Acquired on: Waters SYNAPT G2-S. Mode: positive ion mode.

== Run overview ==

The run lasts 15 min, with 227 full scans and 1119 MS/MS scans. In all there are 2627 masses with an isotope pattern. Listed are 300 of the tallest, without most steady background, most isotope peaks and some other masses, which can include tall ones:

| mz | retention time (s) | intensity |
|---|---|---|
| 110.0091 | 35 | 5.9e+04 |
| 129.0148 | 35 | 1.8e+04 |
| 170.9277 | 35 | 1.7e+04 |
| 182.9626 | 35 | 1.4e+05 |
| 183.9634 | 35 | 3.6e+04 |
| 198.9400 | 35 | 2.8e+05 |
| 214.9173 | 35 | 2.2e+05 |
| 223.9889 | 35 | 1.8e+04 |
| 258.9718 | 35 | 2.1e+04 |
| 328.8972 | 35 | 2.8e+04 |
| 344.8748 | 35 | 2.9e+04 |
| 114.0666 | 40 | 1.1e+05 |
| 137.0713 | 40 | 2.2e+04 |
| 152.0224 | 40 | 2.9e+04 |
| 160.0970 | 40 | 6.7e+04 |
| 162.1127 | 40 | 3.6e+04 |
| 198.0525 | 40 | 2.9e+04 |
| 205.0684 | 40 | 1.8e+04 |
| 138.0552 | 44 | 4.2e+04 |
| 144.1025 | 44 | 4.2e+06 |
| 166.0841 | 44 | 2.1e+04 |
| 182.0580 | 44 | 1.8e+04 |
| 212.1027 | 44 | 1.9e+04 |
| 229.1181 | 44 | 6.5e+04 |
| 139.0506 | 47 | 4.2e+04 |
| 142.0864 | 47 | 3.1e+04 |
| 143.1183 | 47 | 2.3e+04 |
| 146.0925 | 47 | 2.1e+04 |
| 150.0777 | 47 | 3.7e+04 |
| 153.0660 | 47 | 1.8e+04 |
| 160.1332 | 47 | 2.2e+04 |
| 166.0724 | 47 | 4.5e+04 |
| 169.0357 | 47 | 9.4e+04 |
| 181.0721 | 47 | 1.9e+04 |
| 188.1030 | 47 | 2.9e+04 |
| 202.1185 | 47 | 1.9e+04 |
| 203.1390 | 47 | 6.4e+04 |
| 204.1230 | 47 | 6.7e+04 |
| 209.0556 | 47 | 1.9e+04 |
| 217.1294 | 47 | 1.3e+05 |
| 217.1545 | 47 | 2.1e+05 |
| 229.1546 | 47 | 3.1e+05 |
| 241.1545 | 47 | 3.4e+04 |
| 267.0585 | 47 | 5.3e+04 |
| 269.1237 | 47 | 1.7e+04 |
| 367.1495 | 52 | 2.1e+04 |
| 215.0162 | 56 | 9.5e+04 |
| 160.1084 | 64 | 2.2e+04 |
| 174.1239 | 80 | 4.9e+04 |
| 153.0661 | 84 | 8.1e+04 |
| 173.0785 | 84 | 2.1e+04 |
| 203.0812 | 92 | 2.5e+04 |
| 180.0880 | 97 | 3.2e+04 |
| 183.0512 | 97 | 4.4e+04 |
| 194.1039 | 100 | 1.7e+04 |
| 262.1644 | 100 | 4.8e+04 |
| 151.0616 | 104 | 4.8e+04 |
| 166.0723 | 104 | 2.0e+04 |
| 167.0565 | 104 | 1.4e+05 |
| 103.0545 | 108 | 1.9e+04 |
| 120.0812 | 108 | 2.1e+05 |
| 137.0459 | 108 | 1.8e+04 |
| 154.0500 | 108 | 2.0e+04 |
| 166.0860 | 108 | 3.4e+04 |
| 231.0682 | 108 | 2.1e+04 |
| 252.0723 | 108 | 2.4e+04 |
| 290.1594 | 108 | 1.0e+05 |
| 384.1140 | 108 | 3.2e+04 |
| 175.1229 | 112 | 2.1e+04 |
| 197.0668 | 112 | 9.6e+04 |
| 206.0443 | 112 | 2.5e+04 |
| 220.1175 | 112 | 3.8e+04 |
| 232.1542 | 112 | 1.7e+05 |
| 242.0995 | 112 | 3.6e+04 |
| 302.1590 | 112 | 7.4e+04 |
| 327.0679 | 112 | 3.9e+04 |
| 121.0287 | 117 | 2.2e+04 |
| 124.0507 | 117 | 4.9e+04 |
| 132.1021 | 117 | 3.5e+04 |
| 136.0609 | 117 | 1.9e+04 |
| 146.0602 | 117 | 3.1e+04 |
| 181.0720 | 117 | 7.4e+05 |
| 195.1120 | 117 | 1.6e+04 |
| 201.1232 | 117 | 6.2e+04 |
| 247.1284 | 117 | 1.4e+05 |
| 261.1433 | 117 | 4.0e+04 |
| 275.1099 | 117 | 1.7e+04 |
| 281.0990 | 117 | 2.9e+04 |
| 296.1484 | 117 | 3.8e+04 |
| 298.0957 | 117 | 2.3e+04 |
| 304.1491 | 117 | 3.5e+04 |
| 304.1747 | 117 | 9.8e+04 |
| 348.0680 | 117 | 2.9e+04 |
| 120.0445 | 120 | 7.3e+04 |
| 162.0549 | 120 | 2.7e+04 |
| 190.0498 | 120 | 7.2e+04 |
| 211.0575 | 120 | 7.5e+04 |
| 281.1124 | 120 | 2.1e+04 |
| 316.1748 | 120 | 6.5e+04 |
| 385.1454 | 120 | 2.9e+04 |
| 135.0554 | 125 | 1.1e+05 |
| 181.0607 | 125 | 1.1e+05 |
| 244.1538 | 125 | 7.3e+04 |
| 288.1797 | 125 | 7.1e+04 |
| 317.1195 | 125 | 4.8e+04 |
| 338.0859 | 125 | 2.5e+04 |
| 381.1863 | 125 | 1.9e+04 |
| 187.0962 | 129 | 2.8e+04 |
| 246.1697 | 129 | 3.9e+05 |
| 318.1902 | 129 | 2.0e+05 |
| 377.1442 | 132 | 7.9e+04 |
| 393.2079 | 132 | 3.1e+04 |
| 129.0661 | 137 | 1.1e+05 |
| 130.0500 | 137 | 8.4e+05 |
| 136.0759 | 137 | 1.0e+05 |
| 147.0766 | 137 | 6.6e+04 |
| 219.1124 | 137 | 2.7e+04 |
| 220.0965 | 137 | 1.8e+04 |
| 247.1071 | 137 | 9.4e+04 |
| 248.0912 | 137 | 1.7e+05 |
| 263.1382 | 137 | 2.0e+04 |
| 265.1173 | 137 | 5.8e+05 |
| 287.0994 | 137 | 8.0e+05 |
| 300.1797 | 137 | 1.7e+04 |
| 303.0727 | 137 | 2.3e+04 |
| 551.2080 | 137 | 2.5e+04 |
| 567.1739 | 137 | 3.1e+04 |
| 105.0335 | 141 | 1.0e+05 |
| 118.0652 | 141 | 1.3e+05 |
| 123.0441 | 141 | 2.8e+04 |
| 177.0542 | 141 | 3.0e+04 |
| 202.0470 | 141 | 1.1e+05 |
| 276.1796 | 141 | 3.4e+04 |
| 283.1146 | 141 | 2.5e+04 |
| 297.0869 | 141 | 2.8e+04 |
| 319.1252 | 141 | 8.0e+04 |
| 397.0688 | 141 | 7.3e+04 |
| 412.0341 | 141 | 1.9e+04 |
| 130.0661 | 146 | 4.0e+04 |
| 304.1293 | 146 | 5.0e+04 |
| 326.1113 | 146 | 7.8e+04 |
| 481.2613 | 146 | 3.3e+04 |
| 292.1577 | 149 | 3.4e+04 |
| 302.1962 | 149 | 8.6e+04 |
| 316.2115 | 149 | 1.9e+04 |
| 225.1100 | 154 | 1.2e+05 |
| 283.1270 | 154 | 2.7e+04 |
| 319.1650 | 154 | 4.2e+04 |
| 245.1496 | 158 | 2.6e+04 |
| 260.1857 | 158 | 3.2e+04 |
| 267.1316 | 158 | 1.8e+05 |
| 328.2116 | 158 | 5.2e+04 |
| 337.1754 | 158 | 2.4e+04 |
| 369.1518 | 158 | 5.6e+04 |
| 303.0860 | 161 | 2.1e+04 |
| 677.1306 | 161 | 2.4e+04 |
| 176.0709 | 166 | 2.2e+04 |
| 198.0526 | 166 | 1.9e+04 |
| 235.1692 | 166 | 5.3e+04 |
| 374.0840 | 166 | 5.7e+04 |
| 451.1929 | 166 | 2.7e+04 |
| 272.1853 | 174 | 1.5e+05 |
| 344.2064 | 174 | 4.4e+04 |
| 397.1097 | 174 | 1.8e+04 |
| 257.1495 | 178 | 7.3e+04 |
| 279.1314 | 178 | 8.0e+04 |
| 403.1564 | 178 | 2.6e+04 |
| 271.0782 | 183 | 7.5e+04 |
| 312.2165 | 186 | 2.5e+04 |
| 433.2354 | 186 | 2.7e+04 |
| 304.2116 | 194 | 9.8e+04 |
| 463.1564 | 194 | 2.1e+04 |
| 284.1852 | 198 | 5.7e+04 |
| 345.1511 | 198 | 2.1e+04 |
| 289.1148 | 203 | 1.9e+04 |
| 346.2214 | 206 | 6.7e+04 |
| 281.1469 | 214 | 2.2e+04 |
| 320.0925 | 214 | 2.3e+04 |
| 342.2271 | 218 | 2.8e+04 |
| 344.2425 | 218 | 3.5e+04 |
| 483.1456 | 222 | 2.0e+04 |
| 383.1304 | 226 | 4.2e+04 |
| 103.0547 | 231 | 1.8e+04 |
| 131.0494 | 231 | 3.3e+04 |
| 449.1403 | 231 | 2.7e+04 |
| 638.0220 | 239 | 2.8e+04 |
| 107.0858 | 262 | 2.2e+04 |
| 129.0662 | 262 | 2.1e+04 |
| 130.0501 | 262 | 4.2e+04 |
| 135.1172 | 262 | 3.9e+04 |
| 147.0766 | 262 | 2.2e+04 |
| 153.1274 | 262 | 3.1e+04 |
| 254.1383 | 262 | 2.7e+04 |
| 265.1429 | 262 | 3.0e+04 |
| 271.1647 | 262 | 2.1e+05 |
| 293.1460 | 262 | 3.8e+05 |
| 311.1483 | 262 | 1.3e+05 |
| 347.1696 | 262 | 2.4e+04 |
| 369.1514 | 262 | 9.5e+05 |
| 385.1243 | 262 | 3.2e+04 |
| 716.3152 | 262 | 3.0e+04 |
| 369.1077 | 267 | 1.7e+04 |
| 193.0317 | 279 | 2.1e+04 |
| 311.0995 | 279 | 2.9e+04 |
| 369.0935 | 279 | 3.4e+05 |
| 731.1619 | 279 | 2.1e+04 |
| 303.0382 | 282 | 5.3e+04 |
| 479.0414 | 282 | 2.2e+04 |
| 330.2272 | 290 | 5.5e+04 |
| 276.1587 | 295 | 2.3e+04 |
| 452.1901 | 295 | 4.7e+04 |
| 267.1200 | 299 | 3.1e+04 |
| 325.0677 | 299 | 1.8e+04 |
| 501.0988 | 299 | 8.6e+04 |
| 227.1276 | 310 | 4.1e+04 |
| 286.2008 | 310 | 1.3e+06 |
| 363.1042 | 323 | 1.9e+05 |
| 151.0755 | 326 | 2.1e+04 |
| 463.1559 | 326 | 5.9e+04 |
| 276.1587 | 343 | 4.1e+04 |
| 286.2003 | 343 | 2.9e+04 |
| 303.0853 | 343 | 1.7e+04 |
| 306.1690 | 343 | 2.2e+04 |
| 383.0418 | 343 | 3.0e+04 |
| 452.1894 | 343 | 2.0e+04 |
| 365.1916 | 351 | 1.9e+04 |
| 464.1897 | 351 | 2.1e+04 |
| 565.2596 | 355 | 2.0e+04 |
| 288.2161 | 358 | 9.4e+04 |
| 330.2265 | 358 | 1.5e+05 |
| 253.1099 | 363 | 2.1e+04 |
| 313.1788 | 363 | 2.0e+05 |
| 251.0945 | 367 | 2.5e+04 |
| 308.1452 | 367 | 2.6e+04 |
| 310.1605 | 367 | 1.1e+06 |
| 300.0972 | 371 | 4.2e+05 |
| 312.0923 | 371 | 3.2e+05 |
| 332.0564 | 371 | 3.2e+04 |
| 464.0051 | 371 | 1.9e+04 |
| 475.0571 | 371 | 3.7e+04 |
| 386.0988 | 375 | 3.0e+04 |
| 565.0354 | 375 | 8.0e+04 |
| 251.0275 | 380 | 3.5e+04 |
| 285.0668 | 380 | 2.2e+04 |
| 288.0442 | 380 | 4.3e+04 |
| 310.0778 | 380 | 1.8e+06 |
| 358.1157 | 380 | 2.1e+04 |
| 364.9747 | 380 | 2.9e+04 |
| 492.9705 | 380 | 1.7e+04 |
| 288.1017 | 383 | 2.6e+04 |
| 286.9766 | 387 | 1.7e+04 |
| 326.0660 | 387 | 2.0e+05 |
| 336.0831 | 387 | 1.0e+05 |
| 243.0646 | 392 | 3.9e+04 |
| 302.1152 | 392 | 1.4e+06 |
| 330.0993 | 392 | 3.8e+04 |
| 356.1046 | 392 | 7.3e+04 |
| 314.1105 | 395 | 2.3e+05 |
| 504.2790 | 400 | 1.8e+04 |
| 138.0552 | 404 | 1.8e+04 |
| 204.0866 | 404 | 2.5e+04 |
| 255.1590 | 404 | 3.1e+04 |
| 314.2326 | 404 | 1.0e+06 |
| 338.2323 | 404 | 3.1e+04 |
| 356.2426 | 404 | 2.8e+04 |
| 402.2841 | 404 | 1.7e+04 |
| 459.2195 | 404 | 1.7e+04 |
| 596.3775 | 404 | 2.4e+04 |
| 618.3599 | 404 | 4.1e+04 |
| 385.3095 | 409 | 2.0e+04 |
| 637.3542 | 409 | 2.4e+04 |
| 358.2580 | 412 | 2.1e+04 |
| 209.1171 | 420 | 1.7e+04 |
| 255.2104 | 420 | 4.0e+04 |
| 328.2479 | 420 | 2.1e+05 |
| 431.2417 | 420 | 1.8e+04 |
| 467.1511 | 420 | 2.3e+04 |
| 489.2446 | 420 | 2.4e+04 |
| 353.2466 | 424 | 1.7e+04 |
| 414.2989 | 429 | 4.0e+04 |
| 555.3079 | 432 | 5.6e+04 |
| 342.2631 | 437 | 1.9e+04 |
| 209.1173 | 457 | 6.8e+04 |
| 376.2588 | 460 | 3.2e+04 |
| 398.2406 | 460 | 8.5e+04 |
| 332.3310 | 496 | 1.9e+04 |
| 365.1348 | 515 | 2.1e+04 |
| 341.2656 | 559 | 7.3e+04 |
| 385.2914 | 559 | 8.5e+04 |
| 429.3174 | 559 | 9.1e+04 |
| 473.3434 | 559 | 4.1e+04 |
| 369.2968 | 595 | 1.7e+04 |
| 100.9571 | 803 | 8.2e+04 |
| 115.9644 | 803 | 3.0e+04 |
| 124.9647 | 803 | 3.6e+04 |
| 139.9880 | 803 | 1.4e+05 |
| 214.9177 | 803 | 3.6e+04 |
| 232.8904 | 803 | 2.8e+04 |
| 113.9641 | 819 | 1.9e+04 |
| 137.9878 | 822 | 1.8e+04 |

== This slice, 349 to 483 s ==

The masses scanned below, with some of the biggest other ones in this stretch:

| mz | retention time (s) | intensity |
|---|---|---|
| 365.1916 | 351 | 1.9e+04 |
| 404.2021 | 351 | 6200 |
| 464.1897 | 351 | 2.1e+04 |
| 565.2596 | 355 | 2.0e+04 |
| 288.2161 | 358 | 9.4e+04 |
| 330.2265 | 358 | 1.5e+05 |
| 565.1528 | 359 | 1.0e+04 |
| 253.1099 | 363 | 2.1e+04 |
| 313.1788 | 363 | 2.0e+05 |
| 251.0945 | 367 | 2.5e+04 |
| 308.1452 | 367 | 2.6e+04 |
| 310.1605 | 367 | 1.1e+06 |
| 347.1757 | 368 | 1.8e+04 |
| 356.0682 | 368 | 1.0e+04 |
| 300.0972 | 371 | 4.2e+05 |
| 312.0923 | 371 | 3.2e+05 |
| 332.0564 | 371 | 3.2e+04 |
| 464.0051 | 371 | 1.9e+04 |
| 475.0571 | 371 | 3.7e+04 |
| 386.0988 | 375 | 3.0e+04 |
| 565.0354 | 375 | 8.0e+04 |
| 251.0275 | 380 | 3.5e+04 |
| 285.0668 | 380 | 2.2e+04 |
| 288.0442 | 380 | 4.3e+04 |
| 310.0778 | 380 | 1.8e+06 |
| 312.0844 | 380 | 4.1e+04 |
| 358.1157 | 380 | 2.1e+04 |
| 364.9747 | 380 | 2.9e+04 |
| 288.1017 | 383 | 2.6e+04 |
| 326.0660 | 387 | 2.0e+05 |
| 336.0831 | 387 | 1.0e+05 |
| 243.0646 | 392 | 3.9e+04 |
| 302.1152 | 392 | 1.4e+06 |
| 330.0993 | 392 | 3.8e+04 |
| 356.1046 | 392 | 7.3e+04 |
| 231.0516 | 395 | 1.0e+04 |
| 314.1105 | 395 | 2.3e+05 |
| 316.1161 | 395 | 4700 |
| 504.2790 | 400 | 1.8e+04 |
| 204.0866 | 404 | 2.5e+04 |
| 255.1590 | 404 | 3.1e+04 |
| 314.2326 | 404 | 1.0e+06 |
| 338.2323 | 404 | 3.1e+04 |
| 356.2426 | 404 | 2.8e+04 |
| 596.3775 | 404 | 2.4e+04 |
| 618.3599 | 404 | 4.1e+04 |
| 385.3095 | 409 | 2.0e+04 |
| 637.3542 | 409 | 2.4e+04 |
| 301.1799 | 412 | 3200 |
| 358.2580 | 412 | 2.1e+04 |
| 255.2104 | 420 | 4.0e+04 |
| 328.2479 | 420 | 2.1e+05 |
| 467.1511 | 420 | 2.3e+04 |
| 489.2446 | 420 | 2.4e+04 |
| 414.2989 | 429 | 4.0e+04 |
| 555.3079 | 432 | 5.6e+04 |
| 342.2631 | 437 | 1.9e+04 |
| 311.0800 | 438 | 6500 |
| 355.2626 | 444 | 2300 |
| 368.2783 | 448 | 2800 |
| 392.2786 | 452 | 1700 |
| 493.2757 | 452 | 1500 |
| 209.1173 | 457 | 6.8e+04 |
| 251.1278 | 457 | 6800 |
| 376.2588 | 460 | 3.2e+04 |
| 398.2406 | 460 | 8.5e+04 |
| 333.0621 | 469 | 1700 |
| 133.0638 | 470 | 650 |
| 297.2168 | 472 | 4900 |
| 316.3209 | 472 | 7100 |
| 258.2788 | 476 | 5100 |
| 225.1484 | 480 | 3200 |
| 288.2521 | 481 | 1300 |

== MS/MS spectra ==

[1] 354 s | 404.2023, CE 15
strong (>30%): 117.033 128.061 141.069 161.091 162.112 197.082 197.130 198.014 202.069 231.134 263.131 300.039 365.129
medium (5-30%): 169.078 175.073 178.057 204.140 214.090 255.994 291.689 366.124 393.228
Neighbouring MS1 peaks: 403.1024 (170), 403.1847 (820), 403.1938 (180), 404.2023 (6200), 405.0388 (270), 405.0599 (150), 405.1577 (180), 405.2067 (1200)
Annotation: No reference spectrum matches. Formula: undetermined. Low-mass fragments fit 161.091 C6H13N2O3+.

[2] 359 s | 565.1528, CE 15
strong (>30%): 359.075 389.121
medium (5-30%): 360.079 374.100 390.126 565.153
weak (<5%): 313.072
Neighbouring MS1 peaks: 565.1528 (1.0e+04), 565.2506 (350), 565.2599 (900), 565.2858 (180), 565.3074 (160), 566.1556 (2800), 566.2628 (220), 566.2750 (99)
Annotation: Likely formula C26H28O14 ([M+H]+, ion C26H29O14+). Estimated probability 0.93. Likely class: Flavonoids.
Peak formulas, by exact mass: 565.153 C26H29O14+ (precursor) | 389.121 C20H21O8+ | 359.075 C18H15O8+ | 313.072 C17H13O6+

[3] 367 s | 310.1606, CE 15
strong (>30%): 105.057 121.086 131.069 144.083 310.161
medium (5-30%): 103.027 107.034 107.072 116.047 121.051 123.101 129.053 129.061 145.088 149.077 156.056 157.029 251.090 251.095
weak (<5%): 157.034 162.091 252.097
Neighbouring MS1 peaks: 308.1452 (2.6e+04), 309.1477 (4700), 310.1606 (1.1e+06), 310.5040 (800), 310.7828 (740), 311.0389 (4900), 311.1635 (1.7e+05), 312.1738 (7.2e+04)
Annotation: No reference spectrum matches. Formula: undetermined. Low-mass fragments fit 121.086 C5H13O3+.

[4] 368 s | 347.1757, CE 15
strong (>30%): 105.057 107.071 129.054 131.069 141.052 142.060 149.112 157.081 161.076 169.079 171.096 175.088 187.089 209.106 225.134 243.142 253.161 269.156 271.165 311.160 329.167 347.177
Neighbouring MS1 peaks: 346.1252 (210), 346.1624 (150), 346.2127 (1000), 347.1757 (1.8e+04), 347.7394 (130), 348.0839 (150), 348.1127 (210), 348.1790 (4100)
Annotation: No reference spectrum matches. Formula: undetermined. Mass differences fit H2O to 329.167. Low-mass fragments fit 142.060 C5H8N3O2+, 107.071 C4H11O3+.

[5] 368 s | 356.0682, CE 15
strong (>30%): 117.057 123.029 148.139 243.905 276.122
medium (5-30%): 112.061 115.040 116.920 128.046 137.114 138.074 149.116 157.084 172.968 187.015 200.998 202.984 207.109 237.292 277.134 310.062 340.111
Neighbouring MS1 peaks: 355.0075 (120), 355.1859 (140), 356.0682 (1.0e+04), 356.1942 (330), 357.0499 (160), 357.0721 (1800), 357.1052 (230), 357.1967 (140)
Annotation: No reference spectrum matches. Formula: undetermined. Mass differences fit CH2O2 to 310.062.

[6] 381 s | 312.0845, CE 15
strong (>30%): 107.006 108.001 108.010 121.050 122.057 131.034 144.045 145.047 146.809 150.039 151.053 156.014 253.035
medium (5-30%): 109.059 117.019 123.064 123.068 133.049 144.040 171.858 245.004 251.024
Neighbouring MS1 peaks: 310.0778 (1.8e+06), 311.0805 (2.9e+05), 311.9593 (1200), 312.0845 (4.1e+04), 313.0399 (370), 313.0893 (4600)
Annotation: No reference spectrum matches. Formula: undetermined.

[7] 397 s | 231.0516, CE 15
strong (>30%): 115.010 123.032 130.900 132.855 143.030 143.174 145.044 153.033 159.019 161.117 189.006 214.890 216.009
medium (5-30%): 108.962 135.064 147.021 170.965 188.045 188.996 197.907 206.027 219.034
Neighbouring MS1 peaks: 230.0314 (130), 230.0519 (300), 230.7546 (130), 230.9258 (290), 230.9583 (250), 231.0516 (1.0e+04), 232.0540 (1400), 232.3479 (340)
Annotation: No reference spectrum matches. Formula: undetermined. Mass differences fit C3H6 to 189.006, HNCO to 188.045.

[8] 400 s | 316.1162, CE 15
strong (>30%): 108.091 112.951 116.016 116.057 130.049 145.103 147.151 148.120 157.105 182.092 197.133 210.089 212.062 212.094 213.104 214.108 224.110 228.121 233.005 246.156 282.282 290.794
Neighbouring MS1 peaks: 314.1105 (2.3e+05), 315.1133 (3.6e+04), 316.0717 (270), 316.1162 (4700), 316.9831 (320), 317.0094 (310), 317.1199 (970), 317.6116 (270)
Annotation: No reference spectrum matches. Formula: undetermined. Low-mass fragments fit 147.151 C7H19N2O+.

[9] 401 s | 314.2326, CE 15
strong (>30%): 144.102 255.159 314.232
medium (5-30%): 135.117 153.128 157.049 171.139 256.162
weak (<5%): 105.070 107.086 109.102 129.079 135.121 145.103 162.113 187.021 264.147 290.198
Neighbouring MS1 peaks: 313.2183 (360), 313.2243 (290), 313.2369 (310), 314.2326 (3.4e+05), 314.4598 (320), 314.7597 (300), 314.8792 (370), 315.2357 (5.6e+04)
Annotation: The ion is C17H32NO4+. Estimated probability 1.00. Likely class: Fatty Acyls.
Peak formulas, by exact mass: 314.232 C17H32NO4+ (precursor) | 255.159 C14H23O4+ (C3H9N lost) | 171.139 C10H19O2+ | 162.113 C7H16NO3+ | 157.049 C7H9O4+ | 153.128 C10H17O+ | 144.102 C7H14NO2+ | 135.117 C10H15+ | 109.102 C8H13+ | 107.086 C8H11+ | 105.070 C8H9+

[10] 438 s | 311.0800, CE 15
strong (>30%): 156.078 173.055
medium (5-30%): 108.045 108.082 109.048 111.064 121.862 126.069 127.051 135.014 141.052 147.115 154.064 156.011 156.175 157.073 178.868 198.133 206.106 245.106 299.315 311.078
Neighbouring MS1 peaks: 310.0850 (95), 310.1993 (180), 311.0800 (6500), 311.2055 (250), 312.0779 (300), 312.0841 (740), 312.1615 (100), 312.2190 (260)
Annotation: Sulfadimethoxine, COc1cc(NS(=O)(=O)c2ccc(N)cc2)nc(OC)n1 or a close isomer (C12H14N4O4S, [M+H]+). Estimated probability 0.93. Likely class: Benzene and substituted derivatives.
Peak formulas, by exact mass: 311.078 C12H15N4O4S+ (precursor) | 245.106 C12H13N4O2+ (H2O2S lost) | 173.055 C6H9N2O4+ | 157.073 C5H9N4O2+ | 156.078 C6H10N3O2+ | 156.011 C6H6NO2S+ | 127.051 C5H7N2O2+ | 108.082 C7H10N+ | 108.045 C6H6NO+
Candidates for C12H14N4O4S [M+H]+, with the chance of each: Sulfadimethoxine, COc1cc(NS(=O)(=O)c2ccc(N)cc2)nc(OC)n1, p=0.45 | Sulfadoxine, COc1ncnc(NS(=O)(=O)c2ccc(N)cc2)c1OC, p=0.31 | sulphamoprine, COc1cc(OC)nc(NS(=O)(=O)c2ccc(N)cc2)n1, p=0.16 | other, p=0.08

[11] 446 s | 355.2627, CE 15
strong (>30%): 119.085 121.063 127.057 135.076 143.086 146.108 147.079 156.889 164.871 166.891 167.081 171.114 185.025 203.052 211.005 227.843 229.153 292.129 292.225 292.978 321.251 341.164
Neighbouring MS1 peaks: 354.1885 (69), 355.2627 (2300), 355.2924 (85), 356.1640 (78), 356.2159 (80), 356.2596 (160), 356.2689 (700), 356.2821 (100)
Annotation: The ion is C24H35O2+. This scan alone may not settle the call. Much of the strong signal is not assigned to this ion.

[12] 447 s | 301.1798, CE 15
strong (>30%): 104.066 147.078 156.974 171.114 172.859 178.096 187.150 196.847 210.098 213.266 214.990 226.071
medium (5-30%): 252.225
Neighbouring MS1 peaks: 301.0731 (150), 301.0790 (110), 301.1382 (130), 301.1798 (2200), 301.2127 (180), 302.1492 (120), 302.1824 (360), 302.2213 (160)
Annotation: Tentative composition C19H25O3+. This scan alone may not settle the call. Much of the strong signal is not assigned to this ion.

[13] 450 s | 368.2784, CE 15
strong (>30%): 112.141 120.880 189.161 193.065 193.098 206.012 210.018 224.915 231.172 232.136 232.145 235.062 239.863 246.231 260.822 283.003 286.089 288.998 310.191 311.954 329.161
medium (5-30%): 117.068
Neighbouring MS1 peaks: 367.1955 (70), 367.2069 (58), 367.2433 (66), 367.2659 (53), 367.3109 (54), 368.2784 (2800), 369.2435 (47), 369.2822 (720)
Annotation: Tentative composition C21H38NO4+. This scan alone may not settle the call. Much of the strong signal is not assigned to this ion.

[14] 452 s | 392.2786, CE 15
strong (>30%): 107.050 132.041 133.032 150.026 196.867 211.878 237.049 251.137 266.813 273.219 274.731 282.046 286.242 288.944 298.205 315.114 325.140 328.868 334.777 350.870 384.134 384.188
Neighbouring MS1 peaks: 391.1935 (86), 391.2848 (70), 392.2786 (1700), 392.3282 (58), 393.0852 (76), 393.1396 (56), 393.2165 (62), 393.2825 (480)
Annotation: Tentative composition C23H38NO4+. This scan alone may not settle the call. Much of the strong signal is not assigned to this ion.

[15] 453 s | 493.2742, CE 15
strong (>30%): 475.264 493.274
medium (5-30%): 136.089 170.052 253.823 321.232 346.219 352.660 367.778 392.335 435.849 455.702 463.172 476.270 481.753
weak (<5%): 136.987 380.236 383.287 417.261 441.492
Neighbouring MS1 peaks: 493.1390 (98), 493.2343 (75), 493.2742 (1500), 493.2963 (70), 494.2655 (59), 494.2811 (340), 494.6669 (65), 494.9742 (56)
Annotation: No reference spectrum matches. Ranked ion formulas (unconfirmed): C26H41N2O5S+, score 0.09. Mass differences fit H2O to 475.264.

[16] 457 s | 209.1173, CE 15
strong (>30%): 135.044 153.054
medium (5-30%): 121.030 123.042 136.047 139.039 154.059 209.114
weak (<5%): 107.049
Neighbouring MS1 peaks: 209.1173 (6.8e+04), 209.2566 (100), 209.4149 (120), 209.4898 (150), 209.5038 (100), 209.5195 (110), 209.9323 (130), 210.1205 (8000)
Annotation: Likely formula C12H16O3 ([M+H]+, ion C12H17O3+). Estimated probability 0.83.
Peak formulas, by exact mass: 153.054 C8H9O3+ (C4H8 lost) | 139.039 C7H7O3+ (C5H10 lost) | 135.044 C8H7O2+ (C4H10O lost) | 107.049 C7H7O+

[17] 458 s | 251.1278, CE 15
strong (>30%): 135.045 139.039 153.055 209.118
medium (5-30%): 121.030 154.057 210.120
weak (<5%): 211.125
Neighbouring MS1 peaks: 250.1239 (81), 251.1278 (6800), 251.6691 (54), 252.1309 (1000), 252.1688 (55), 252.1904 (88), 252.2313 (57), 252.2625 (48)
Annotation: Likely formula C14H18O4 ([M+H]+, ion C14H19O4+). Estimated probability 0.78.
Peak formulas, by exact mass: 209.118 C12H17O3+ (C2H2O lost) | 153.055 C8H9O3+ (C6H10O lost) | 139.039 C7H7O3+ | 135.045 C8H7O2+

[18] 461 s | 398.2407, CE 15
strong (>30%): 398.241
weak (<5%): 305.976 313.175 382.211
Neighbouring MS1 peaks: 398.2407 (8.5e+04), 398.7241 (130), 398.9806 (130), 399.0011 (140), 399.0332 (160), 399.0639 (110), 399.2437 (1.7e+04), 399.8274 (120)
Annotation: The ion is C21H33N3NaO3+. Estimated probability 0.92. Likely class: Benzene and substituted derivatives. This ion alone may not settle the call.
Peak formulas, by exact mass: 398.241 C21H33N3NaO3+ (precursor) | 382.211 C20H29N3NaO3+ (CH4 lost) | 313.175 C18H26NaO3+ (C3H7N3 lost)

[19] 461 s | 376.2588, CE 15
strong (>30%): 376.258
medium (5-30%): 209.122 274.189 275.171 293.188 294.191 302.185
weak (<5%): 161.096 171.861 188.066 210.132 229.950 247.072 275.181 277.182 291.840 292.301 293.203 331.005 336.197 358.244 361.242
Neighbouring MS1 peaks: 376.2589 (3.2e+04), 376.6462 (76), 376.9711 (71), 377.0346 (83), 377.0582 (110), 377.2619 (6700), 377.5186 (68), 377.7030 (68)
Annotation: The ion is C21H34N3O3+. This scan alone may not settle the call.

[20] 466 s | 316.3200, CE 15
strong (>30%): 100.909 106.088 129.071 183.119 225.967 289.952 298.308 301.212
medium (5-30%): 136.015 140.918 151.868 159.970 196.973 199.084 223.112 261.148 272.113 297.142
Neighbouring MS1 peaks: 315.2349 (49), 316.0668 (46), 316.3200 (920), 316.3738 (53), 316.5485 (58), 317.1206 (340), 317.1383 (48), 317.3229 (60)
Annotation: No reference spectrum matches. Formula: undetermined. Mass differences fit H2O to 298.308. Low-mass fragments fit 106.088 C4H12NO2+.

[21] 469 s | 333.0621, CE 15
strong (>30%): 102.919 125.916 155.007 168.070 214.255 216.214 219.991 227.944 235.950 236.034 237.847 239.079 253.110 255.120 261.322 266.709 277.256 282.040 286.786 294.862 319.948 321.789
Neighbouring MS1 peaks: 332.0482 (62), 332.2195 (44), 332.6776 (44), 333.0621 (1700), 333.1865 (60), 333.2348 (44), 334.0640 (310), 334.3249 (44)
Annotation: The ion is C12H14N4NaO4S+. This ion alone may not settle the call. Much of the strong signal is not assigned to this ion.

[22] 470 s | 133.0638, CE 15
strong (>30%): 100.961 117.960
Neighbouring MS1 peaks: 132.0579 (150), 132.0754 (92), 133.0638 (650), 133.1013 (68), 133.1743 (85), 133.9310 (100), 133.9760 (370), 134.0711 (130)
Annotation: Tentative composition C9H9O+. May be an in-source fragment. Much of the strong signal is not assigned to this ion. The spectrum may be mixed.

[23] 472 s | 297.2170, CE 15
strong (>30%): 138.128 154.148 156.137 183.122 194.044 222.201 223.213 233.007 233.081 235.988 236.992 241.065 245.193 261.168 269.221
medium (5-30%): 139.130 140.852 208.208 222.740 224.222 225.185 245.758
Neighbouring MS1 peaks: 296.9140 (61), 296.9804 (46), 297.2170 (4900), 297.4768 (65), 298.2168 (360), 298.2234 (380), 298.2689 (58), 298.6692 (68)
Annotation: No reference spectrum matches. Formula: undetermined. Mass differences fit CO to 269.221. Low-mass fragments fit 138.128 C9H16N+.

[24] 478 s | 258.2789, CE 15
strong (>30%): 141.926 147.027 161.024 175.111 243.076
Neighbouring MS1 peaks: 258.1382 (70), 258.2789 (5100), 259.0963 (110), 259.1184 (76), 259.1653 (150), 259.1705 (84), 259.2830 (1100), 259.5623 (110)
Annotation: Tentative composition C16H36NO+. This scan alone may not settle the call. Much of the strong signal is not assigned to this ion.

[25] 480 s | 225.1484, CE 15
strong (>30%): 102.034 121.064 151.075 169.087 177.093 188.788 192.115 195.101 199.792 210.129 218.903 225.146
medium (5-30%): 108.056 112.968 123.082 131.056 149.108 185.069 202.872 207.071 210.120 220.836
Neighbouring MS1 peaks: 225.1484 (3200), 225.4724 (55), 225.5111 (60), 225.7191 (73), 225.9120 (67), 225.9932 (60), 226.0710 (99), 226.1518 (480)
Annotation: Tentative composition C13H21O3+. Much of the strong signal is not assigned to this ion.

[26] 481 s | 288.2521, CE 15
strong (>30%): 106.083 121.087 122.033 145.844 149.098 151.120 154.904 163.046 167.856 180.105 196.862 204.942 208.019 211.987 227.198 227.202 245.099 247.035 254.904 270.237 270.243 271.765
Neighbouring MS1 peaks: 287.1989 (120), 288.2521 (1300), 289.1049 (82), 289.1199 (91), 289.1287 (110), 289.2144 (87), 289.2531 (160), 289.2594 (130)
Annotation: Tentative composition C16H34NO3+. This scan alone may not settle the call. Much of the strong signal is not assigned to this ion.

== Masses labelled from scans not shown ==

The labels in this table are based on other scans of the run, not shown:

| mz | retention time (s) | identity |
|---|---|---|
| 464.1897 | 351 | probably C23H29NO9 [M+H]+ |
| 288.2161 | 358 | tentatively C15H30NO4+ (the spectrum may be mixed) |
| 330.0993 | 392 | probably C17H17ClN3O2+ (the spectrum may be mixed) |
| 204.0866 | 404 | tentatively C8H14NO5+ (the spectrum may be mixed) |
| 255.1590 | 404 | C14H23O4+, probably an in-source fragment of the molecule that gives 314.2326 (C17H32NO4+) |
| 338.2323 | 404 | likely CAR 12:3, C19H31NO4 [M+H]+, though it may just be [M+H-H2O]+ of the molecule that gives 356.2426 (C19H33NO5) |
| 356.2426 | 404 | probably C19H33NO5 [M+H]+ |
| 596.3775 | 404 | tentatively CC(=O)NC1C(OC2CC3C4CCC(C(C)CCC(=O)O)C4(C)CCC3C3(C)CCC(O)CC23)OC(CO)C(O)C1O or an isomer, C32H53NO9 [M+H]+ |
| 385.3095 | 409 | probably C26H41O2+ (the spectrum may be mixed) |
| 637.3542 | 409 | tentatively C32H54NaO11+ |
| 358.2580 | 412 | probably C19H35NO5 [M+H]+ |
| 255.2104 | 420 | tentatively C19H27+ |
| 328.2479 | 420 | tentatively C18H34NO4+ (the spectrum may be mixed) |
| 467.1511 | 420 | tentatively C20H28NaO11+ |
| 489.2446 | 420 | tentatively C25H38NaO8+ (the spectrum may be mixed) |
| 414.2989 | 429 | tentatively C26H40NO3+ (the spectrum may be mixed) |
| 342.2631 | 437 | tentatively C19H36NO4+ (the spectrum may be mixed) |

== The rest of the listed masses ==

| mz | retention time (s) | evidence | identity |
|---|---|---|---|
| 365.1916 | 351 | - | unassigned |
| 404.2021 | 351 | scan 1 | unassigned |
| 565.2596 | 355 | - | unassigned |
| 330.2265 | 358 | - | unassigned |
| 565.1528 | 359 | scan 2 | probably C26H28O14 [M+H]+ |
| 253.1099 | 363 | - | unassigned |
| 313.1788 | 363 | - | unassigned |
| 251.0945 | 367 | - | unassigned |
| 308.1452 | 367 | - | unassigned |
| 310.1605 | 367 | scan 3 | unassigned |
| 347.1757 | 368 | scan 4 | unassigned |
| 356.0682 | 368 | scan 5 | unassigned |
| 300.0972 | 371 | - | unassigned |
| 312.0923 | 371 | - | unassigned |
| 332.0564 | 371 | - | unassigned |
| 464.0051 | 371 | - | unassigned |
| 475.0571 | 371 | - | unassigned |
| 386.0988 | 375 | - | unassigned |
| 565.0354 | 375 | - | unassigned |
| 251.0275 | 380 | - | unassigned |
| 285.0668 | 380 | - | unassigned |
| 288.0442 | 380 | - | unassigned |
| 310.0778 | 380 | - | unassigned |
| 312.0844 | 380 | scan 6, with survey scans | probably an isotope peak of 310.0778 |
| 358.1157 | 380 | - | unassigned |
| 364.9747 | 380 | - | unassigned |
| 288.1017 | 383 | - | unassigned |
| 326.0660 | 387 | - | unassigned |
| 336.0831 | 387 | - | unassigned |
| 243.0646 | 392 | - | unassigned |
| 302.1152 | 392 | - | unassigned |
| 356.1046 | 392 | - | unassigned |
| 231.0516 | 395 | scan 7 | unassigned |
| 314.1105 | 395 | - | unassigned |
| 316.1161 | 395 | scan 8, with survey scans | probably an isotope peak of 314.1105 |
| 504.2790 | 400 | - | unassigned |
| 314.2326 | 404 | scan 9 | C17H32NO4+ |
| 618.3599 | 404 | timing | probably [M+Na]+ of the molecule that gives 596.3775 (C32H53NO9) |
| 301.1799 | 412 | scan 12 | tentatively C19H25O3+ (the spectrum may be mixed) |
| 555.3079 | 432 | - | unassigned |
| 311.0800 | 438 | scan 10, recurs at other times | Sulfadimethoxine or an isomer, C12H14N4O4S [M+H]+, often an added standard (perhaps background, or a peak's tail) |
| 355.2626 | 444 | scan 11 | probably C24H35O2+ (the spectrum may be mixed) |
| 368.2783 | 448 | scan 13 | tentatively C21H38NO4+ (the spectrum may be mixed) |
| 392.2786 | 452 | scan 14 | tentatively C23H38NO4+ (the spectrum may be mixed) |
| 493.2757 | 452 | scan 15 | unassigned |
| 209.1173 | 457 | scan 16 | probably C12H16O3 [M+H]+ |
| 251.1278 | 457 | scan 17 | probably C14H18O4 [M+H]+ |
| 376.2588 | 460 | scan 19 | probably C21H34N3O3+ |
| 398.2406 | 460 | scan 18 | probably C21H33N3NaO3+ |
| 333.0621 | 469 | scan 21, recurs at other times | probably C12H14N4NaO4S+ (the spectrum may be mixed) (perhaps background, or a peak's tail) |
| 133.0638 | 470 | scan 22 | tentatively C9H9O+ (the spectrum may be mixed) |
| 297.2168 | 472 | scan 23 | unassigned |
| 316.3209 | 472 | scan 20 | unassigned |
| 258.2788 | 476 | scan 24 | tentatively C16H36NO+ (the spectrum may be mixed) |
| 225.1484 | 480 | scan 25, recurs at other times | tentatively C13H21O3+ (the spectrum may be mixed) (perhaps background, or a peak's tail) |
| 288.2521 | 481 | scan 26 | tentatively C16H34NO3+ (the spectrum may be mixed) |

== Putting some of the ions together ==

- At 404 s, 2 masses probably come from one molecule, tentatively CC(=O)NC1C(OC2CC3C4CCC(C(C)CCC(=O)O)C4(C)CCC3C3(C)CCC(O)CC23)OC(CO)C(O)C1O or an isomer (C32H53NO9): 596.3775 [M+H]+ and 618.3599 [M+Na]+.